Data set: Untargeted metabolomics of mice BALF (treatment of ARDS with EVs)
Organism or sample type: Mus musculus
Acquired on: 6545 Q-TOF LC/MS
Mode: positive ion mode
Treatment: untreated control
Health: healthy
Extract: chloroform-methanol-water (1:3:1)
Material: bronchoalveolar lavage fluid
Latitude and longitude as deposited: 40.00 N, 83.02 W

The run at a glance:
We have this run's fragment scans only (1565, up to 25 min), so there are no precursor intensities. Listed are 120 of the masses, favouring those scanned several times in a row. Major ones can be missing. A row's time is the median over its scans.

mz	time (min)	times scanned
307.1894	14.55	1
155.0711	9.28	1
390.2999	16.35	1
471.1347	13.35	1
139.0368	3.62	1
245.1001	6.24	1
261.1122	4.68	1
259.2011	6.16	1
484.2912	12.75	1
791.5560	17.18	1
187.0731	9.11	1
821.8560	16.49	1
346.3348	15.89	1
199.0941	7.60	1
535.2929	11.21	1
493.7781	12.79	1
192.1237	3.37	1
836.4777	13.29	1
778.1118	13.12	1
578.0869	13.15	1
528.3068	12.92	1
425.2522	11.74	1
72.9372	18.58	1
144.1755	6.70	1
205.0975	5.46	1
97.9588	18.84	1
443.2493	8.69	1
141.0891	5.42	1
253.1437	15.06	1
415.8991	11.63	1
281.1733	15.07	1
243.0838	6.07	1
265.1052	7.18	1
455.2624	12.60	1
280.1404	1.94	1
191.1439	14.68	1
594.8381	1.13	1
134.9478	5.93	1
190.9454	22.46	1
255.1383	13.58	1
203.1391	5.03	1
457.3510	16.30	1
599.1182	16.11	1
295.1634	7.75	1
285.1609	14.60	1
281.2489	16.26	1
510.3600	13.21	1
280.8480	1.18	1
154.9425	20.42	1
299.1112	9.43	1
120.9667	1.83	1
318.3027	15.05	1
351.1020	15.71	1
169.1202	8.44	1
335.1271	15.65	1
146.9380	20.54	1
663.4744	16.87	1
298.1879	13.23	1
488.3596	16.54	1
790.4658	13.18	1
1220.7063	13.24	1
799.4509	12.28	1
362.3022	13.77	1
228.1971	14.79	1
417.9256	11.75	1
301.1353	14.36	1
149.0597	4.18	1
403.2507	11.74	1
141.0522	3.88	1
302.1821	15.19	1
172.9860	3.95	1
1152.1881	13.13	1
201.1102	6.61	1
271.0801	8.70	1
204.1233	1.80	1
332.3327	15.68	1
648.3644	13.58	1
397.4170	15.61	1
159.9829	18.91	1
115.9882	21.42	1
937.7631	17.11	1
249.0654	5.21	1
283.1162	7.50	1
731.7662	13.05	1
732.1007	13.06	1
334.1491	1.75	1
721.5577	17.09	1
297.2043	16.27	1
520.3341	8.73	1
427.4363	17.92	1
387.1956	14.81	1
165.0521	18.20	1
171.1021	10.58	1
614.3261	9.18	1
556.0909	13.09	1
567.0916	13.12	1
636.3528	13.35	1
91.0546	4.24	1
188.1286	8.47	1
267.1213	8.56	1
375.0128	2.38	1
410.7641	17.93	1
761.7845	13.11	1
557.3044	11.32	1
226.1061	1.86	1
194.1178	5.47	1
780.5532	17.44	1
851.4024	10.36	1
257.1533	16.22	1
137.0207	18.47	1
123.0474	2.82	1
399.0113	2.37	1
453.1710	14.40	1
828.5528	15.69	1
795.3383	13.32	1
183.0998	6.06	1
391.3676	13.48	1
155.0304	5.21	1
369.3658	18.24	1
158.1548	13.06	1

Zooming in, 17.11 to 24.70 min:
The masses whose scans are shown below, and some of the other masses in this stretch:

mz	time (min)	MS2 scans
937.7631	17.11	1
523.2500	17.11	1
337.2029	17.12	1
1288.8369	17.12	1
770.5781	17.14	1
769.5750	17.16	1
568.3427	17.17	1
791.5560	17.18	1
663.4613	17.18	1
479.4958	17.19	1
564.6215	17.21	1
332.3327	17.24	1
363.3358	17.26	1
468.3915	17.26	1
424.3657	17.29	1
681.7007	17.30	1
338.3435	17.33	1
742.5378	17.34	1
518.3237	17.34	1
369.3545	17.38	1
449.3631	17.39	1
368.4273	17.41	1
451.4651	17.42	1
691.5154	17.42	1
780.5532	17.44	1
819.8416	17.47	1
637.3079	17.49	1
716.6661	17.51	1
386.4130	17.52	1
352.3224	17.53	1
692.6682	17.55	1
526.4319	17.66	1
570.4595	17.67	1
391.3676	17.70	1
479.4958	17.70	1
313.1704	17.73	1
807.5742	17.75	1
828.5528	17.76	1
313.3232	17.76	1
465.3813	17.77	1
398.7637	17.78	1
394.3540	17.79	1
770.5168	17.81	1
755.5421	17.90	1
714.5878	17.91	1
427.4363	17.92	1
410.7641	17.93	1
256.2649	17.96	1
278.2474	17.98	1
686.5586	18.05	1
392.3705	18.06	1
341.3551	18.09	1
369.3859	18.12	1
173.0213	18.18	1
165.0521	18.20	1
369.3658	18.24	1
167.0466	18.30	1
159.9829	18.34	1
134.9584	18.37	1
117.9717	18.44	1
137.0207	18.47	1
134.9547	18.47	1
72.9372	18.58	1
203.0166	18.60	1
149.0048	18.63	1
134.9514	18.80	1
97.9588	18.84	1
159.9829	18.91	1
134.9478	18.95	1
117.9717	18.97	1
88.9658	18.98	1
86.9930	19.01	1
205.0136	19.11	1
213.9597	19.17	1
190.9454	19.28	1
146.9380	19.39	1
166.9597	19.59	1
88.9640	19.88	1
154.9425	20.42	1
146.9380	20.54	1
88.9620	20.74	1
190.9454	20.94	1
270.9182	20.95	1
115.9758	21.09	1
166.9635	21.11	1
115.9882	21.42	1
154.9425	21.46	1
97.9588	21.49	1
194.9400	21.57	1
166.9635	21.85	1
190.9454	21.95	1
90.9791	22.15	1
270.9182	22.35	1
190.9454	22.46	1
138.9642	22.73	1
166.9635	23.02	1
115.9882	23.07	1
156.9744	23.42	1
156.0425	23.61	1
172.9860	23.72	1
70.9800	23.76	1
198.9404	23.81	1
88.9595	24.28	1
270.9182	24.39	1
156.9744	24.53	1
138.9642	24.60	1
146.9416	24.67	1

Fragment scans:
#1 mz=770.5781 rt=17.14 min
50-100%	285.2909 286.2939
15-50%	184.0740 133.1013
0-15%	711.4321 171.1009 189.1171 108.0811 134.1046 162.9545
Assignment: Unassigned.

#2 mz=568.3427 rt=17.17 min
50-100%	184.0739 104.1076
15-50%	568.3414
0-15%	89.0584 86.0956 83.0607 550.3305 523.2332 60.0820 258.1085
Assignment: [M+H]+ of LPC 22:6, C30H50NO7P (rule-based lipid annotation).
Peaks: m/z 568.3414 C30H51NO7P+ (precursor); m/z 550.3305 C30H49NO6P+ loss of H2O; m/z 184.0739 C5H15NO4P+; m/z 104.1076 C5H14NO+; m/z 86.0956 C5H12N+

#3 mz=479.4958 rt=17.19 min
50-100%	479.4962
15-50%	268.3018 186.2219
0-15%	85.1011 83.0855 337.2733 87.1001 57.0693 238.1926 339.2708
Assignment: Likely formula C31H62N2O ([M+H]+, ion C31H63N2O+). Estimated probability 0.91.
Candidates for C31H62N2O [M+H]+, with the chance of each: CCCCCCCCC=CCCCCCCCCNC(=O)NCCCCCCCCCCCC (in silico): 19%; not listed: 81%
Peaks: m/z 479.4962 C31H63N2O+ (precursor); m/z 268.3018 C18H38N+; m/z 186.2219 C12H28N+; m/z 85.1011 C6H13+; m/z 83.0855 C6H11+; m/z 57.0693 C4H9+

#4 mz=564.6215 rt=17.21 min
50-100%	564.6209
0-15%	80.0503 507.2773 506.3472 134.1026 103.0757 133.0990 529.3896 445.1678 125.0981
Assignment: Unassigned.

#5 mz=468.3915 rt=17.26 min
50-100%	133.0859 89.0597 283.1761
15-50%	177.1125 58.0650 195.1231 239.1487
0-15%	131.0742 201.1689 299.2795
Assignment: The ion is C24H54NO7+. Estimated probability 0.95. Class: Organooxygen compounds.
Peaks: m/z 283.1761 C12H27O7+; m/z 239.1487 C10H23O6+; m/z 195.1231 C8H19O5+

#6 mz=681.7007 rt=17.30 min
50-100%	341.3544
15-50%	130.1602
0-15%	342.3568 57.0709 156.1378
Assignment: Best ion formula, uncertain: C42H89N4O2+. Another ion of the same compound would help confirm this. Estimated probability 0.67.
Peaks: m/z 341.3544 C21H45N2O+; m/z 130.1602 C8H20N+

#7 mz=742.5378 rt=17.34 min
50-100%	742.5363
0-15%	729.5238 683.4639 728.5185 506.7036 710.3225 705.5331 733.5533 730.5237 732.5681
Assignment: A weak lead: PC 31:0, C39H78NO8P, [M+Na]+. Estimated probability 0.51.
Peaks: m/z 742.5363 C39H78NNaO8P+ (precursor); m/z 728.5185 C38H76NNaO8P+ loss of CH2; m/z 683.4639 C36H69NaO8P+ loss of C3H9N

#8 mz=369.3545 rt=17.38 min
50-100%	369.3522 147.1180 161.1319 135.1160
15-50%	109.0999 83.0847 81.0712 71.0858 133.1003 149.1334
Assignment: The ion is C27H45+. Estimated probability 1.00. Class: Steroids and steroid derivatives.
Peaks: m/z 369.3522 C27H45+ (precursor); m/z 161.1319 C12H17+; m/z 149.1334 C11H17+; m/z 147.1180 C11H15+; m/z 135.1160 C10H15+; m/z 133.1003 C10H13+; m/z 83.0847 C6H11+; m/z 81.0712 C6H9+; m/z 71.0858 C5H11+

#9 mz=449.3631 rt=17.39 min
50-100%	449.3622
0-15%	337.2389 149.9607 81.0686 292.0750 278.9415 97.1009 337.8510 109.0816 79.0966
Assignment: Candidate ion formulas, none certain: C28H49O4+, score 0.32.

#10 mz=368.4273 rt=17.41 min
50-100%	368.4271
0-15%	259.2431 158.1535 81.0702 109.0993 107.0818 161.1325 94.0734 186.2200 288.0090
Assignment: No confident match or formula.

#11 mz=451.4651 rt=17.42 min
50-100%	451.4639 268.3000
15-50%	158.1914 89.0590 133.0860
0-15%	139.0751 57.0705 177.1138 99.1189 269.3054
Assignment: Not annotated.

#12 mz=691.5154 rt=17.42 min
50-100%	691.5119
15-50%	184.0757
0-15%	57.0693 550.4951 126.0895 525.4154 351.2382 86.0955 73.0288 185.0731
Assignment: Losses from the precursor: C2H8NO4P to 550.4951.

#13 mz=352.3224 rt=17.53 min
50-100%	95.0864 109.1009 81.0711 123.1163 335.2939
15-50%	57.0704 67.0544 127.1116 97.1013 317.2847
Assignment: The ion is C22H42NO2+. Estimated probability 1.00. Class: Fatty Acyls.
Peaks: m/z 335.2939 C22H39O2+ loss of NH3; m/z 317.2847 C22H37O+ loss of H2O + NH3; m/z 127.1116 C8H15O+; m/z 123.1163 C9H15+; m/z 109.1009 C8H13+; m/z 97.1013 C7H13+; m/z 95.0864 C7H11+; m/z 81.0711 C6H9+; m/z 67.0544 C5H7+; m/z 57.0704 C4H9+

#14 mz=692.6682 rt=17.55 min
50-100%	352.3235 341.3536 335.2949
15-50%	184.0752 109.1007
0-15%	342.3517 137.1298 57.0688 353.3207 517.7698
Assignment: Candidate ion formulas, none certain: C43H86N3O3+, score 0.44.

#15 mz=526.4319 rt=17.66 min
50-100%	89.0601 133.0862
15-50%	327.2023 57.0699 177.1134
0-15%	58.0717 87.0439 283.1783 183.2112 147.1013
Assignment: Likely formula C27H56O8 ([M+NH4]+, ion C27H60NO8+). Estimated probability 0.94. Class: Organooxygen compounds.
Candidates for C27H56O8 [M+NH4]+, with the chance of each: CCCCCCCCCCCCCOCCOCCOCCOCCOCCOCCOCCO: 19%; CCCCCCCCCCCC(C)OCCOCCOCCOCCOCCOCCOCCO (in silico): 10%; not listed: 71%
Peaks: m/z 327.2023 C14H31O8+; m/z 183.2112 C13H27+; m/z 147.1013 C7H15O3+; m/z 87.0439 C4H7O2+; m/z 57.0699 C4H9+

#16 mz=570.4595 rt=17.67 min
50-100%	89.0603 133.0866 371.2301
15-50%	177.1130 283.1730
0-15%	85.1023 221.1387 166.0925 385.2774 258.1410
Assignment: Likely formula C29H60O9 ([M+NH4]+, ion C29H64NO9+). Estimated probability 0.92. Class: Organooxygen compounds.
Candidates for C29H60O9 [M+NH4]+, with the chance of each: CCCCCCCCCCCC(C)OCCOCCOCCOCCOCCOCCOCCOCCO: 26%; CCCCCCCCCCCCCOCCOCCOCCOCCOCCOCCOCCOCCO: 14%; CCCCCCCCCCC(CC)OCCOCCOCCOCCOCCOCCOCCOCCO (in silico): 4%; CCCCCCC(CCCCCC)OCCOCCOCCOCCOCCOCCOCCOCCO (in silico): 3%; not listed: 53%
Peaks: m/z 371.2301 C16H35O9+; m/z 221.1387 C10H21O5+; m/z 177.1130 C8H17O4+; m/z 133.0866 C6H13O3+; m/z 89.0603 C4H9O2+; m/z 85.1023 C6H13+

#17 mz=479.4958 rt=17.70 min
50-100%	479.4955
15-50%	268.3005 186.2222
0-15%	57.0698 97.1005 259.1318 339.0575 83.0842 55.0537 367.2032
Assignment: Likely formula C31H62N2O ([M+H]+, ion C31H63N2O+). Estimated probability 0.91.
Candidates for C31H62N2O [M+H]+, with the chance of each: CCCCCCCCC=CCCCCCCCCNC(=O)NCCCCCCCCCCCC (in silico): 18%; not listed: 82%
Peaks: m/z 479.4955 C31H63N2O+ (precursor); m/z 268.3005 C18H38N+; m/z 186.2222 C12H28N+; m/z 97.1005 C7H13+; m/z 57.0698 C4H9+

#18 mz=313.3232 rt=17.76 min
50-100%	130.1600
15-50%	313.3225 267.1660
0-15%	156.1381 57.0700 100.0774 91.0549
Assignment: Likely formula C19H40N2O ([M+H]+, ion C19H41N2O+). Estimated probability 0.96. Class: Organic carbonic acids and derivatives.
Candidates for C19H40N2O [M+H]+, with the chance of each: 1,1-dibutyl-3-decylurea, CCCCCCCCCCNC(=O)N(CCCC)CCCC: 28%; not listed: 72%
Peaks: m/z 313.3225 C19H41N2O+ (precursor); m/z 156.1381 C9H18NO+; m/z 130.1600 C8H20N+; m/z 91.0549 C7H7+; m/z 57.0700 C4H9+

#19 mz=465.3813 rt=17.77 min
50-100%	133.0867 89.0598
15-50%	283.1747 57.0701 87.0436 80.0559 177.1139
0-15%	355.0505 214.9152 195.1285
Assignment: Best ion formula, uncertain: C25H53O7+. Another ion of the same compound would help confirm this. Estimated probability 0.75.
Peaks: m/z 283.1747 C12H27O7+; m/z 87.0436 C4H7O2+; m/z 57.0701 C4H9+

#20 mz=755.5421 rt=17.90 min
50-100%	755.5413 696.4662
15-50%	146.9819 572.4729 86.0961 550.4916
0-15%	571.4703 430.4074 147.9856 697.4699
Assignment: Losses from the precursor: C3H9N to 696.4662.

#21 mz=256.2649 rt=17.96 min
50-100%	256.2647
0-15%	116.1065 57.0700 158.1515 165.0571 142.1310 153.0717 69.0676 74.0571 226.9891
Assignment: Likely formula C16H33NO ([M+H]+, ion C16H34NO+). Estimated probability 0.83.
Candidates for C16H33NO [M+H]+, with the chance of each: N-heptyl-7-methyloctanamide, CCCCCCCNC(=O)CCCCCC(C)C: 32%; N-decyl-4-methylpentanamide, CCCCCCCCCCNC(=O)CCC(C)C: 8%; 4-methyl-N-(8-methylnonyl)pentanamide, CC(C)CCCCCCCNC(=O)CCC(C)C: 4%; not listed: 56%
Peaks: m/z 256.2647 C16H34NO+ (precursor); m/z 116.1065 C6H14NO+; m/z 57.0700 C4H9+

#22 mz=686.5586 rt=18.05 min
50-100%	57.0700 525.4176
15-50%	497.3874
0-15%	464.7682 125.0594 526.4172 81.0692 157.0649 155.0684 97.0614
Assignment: Best ion formula, uncertain: C39H76NO8+. Estimated probability 0.57.
Peaks: m/z 525.4176 C31H57O6+; m/z 497.3874 C29H53O6+; m/z 157.0649 C11H9O+; m/z 125.0594 C7H9O2+; m/z 81.0692 C6H9+; m/z 57.0700 C4H9+

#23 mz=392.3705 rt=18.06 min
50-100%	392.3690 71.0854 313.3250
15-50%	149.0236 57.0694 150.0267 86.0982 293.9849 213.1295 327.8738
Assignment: Not annotated.

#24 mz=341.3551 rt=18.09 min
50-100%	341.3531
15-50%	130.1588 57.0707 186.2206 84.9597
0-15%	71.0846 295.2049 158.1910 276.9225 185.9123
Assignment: Best ion formula, uncertain: C21H45N2O+. Estimated probability 0.56.
Candidates for C21H44N2O [M+H]+, with the chance of each: 1-dodecyl-3-(2,2,3,3-tetramethylbutyl)urea, CCCCCCCCCCCCNC(=O)NCC(C)(C)C(C)(C)C: 18%; 1-dodecyl-3-octylurea, CCCCCCCCCCCCNC(=O)NCCCCCCCC: 8%; not listed: 74%
Peaks: m/z 341.3531 C21H45N2O+ (precursor); m/z 186.2206 C12H28N+; m/z 158.1910 C10H24N+; m/z 130.1588 C8H20N+; m/z 71.0846 C5H11+; m/z 57.0707 C4H9+

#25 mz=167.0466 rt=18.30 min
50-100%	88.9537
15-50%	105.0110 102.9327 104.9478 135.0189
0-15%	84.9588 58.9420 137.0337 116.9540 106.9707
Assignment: Losses from the precursor: CH4O to 135.0189.

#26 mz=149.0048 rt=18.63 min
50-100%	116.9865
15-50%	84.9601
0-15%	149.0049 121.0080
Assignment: Reads as inorganic or metal-containing ion. Estimated probability 0.80.

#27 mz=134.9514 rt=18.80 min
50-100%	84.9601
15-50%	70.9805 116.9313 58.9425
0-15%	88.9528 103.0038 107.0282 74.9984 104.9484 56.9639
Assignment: Reads as inorganic or metal-containing ion. Estimated probability 0.80.

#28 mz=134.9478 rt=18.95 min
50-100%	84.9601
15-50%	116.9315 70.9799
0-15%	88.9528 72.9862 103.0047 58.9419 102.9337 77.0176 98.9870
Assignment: Reads as inorganic or metal-containing ion. Estimated probability 0.80.

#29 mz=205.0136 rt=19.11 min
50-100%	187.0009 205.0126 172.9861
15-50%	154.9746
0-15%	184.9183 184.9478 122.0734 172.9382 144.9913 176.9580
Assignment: Losses from the precursor: CH4O to 172.9861. Candidate ion formulas, none certain: C6H6KN4O2+, score 0.33.

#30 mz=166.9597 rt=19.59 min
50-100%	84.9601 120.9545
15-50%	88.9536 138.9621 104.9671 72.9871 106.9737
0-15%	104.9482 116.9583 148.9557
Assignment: Reads as inorganic or metal-containing ion. Estimated probability 0.80.

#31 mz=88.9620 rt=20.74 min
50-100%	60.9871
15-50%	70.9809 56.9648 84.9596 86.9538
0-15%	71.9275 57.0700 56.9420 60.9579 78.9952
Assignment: Reads as inorganic or metal-containing ion. Estimated probability 0.80.

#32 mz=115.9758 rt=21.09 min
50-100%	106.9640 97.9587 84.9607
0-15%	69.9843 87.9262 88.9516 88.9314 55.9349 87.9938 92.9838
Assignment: Reads as inorganic or metal-containing ion. Estimated probability 0.80.

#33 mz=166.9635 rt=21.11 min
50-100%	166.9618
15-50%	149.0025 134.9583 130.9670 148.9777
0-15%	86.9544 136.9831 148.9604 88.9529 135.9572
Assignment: Reads as inorganic or metal-containing ion. Estimated probability 0.80.

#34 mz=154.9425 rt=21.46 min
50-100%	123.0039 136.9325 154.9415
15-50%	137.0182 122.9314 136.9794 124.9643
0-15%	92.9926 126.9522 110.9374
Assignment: Reads as inorganic or metal-containing ion. This scan alone may not settle the call. Estimated probability 0.70.

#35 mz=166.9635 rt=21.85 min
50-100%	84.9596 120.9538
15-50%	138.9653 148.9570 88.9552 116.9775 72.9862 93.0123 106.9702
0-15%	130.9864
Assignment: Reads as inorganic or metal-containing ion. Estimated probability 0.80.

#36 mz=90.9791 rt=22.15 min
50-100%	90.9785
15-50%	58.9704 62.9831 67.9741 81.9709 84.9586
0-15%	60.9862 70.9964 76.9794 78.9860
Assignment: Reads as salt cluster ion. Estimated probability 0.80.

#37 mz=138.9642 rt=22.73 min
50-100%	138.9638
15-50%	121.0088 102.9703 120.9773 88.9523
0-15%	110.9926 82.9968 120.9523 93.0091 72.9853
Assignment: Reads as inorganic or metal-containing ion. This scan alone may not settle the call. Estimated probability 0.76.

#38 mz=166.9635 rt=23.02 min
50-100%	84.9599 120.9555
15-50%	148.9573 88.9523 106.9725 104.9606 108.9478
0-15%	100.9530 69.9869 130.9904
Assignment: Reads as inorganic or metal-containing ion. Estimated probability 0.80.

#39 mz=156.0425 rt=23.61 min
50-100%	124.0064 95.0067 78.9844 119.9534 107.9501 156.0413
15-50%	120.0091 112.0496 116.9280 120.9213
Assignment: Unassigned.

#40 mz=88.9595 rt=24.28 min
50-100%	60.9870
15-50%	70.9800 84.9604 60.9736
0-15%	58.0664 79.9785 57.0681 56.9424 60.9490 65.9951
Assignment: Reads as inorganic or metal-containing ion. Estimated probability 0.80.

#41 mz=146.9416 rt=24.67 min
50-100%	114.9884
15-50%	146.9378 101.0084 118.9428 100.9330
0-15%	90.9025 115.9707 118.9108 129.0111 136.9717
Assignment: Reads as inorganic or metal-containing ion. Estimated probability 0.80.

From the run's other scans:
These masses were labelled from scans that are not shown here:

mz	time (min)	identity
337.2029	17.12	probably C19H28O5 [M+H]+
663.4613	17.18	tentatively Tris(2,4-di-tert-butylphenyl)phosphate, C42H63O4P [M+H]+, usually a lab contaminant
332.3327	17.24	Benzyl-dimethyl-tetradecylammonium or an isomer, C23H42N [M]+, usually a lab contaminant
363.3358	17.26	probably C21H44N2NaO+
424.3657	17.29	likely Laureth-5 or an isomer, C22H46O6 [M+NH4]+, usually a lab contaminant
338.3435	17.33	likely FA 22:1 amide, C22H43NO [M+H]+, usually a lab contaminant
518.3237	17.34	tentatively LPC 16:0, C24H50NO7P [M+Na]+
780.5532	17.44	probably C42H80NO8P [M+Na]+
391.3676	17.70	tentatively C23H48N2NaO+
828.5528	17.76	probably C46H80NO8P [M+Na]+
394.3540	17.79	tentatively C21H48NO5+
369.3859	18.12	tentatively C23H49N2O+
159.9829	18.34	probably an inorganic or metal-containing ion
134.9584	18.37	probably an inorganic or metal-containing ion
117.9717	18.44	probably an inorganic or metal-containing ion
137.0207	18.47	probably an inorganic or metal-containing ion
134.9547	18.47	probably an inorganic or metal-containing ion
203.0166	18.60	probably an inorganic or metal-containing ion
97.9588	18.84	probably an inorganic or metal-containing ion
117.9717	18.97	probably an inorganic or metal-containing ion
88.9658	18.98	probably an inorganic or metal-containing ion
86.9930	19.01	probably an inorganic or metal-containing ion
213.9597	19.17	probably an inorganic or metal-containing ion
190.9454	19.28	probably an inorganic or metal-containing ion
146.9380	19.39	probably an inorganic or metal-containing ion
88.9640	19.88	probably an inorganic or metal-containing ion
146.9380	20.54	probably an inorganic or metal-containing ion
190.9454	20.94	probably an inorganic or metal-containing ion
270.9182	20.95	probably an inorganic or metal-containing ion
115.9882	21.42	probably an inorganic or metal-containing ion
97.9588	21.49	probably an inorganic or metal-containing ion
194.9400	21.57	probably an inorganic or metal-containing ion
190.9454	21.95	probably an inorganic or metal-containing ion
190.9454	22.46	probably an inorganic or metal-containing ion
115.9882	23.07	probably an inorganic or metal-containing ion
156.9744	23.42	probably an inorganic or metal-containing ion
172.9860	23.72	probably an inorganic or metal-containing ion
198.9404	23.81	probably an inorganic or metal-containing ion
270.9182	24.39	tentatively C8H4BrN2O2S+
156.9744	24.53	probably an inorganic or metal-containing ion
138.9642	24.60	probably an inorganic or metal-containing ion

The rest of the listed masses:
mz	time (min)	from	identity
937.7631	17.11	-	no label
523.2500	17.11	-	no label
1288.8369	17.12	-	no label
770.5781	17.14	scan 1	no label
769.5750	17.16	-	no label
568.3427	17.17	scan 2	LPC 22:6, C30H50NO7P [M+H]+
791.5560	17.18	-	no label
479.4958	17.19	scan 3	probably C31H62N2O [M+H]+
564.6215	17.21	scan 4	no label
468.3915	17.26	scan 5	C24H54NO7+
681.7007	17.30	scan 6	tentatively C42H89N4O2+
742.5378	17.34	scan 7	tentatively PC 31:0, C39H78NO8P [M+Na]+
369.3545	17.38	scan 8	C27H45+
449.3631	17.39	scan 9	no label
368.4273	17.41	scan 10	no label
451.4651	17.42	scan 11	no label
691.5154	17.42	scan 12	no label
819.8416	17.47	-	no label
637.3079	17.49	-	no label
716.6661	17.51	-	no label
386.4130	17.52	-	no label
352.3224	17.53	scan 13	C22H42NO2+
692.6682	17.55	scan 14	no label
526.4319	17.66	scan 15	probably C27H56O8 [M+NH4]+
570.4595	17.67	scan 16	probably C29H60O9 [M+NH4]+
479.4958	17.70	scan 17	probably C31H62N2O [M+H]+
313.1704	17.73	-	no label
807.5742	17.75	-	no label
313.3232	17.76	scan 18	probably C19H40N2O [M+H]+
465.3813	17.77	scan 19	tentatively C25H53O7+
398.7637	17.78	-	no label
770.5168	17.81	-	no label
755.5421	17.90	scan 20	no label
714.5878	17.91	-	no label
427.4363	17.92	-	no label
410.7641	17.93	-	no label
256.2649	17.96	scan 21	probably C16H33NO [M+H]+
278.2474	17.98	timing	probably [M+Na]+ of the molecule that gives 256.2649 (C16H33NO)
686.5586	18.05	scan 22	tentatively C39H76NO8+
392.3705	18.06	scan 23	no label
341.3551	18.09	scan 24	tentatively C21H45N2O+
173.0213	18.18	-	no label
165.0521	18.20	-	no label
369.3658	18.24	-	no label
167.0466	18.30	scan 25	no label
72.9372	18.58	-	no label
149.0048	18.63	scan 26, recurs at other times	probably an inorganic or metal-containing ion (perhaps background, or a peak's tail)
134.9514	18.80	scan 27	probably an inorganic or metal-containing ion
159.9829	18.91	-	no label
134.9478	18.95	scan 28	probably an inorganic or metal-containing ion
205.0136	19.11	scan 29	no label
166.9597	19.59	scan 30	probably an inorganic or metal-containing ion
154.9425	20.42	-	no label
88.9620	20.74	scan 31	probably an inorganic or metal-containing ion
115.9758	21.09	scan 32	probably an inorganic or metal-containing ion
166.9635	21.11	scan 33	probably an inorganic or metal-containing ion
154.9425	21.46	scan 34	probably an inorganic or metal-containing ion
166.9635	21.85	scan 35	probably an inorganic or metal-containing ion
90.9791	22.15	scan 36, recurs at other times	probably a salt cluster ion (perhaps background, or a peak's tail)
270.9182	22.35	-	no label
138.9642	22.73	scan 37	probably an inorganic or metal-containing ion
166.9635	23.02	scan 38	probably an inorganic or metal-containing ion
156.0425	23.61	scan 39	no label
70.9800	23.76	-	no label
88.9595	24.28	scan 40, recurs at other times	probably an inorganic or metal-containing ion (perhaps background, or a peak's tail)
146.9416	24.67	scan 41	probably an inorganic or metal-containing ion

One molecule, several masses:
- At 17.96 min, 2 masses probably come from one molecule, C16H33NO: 256.2649 [M+H]+ and 278.2474 [M+Na]+.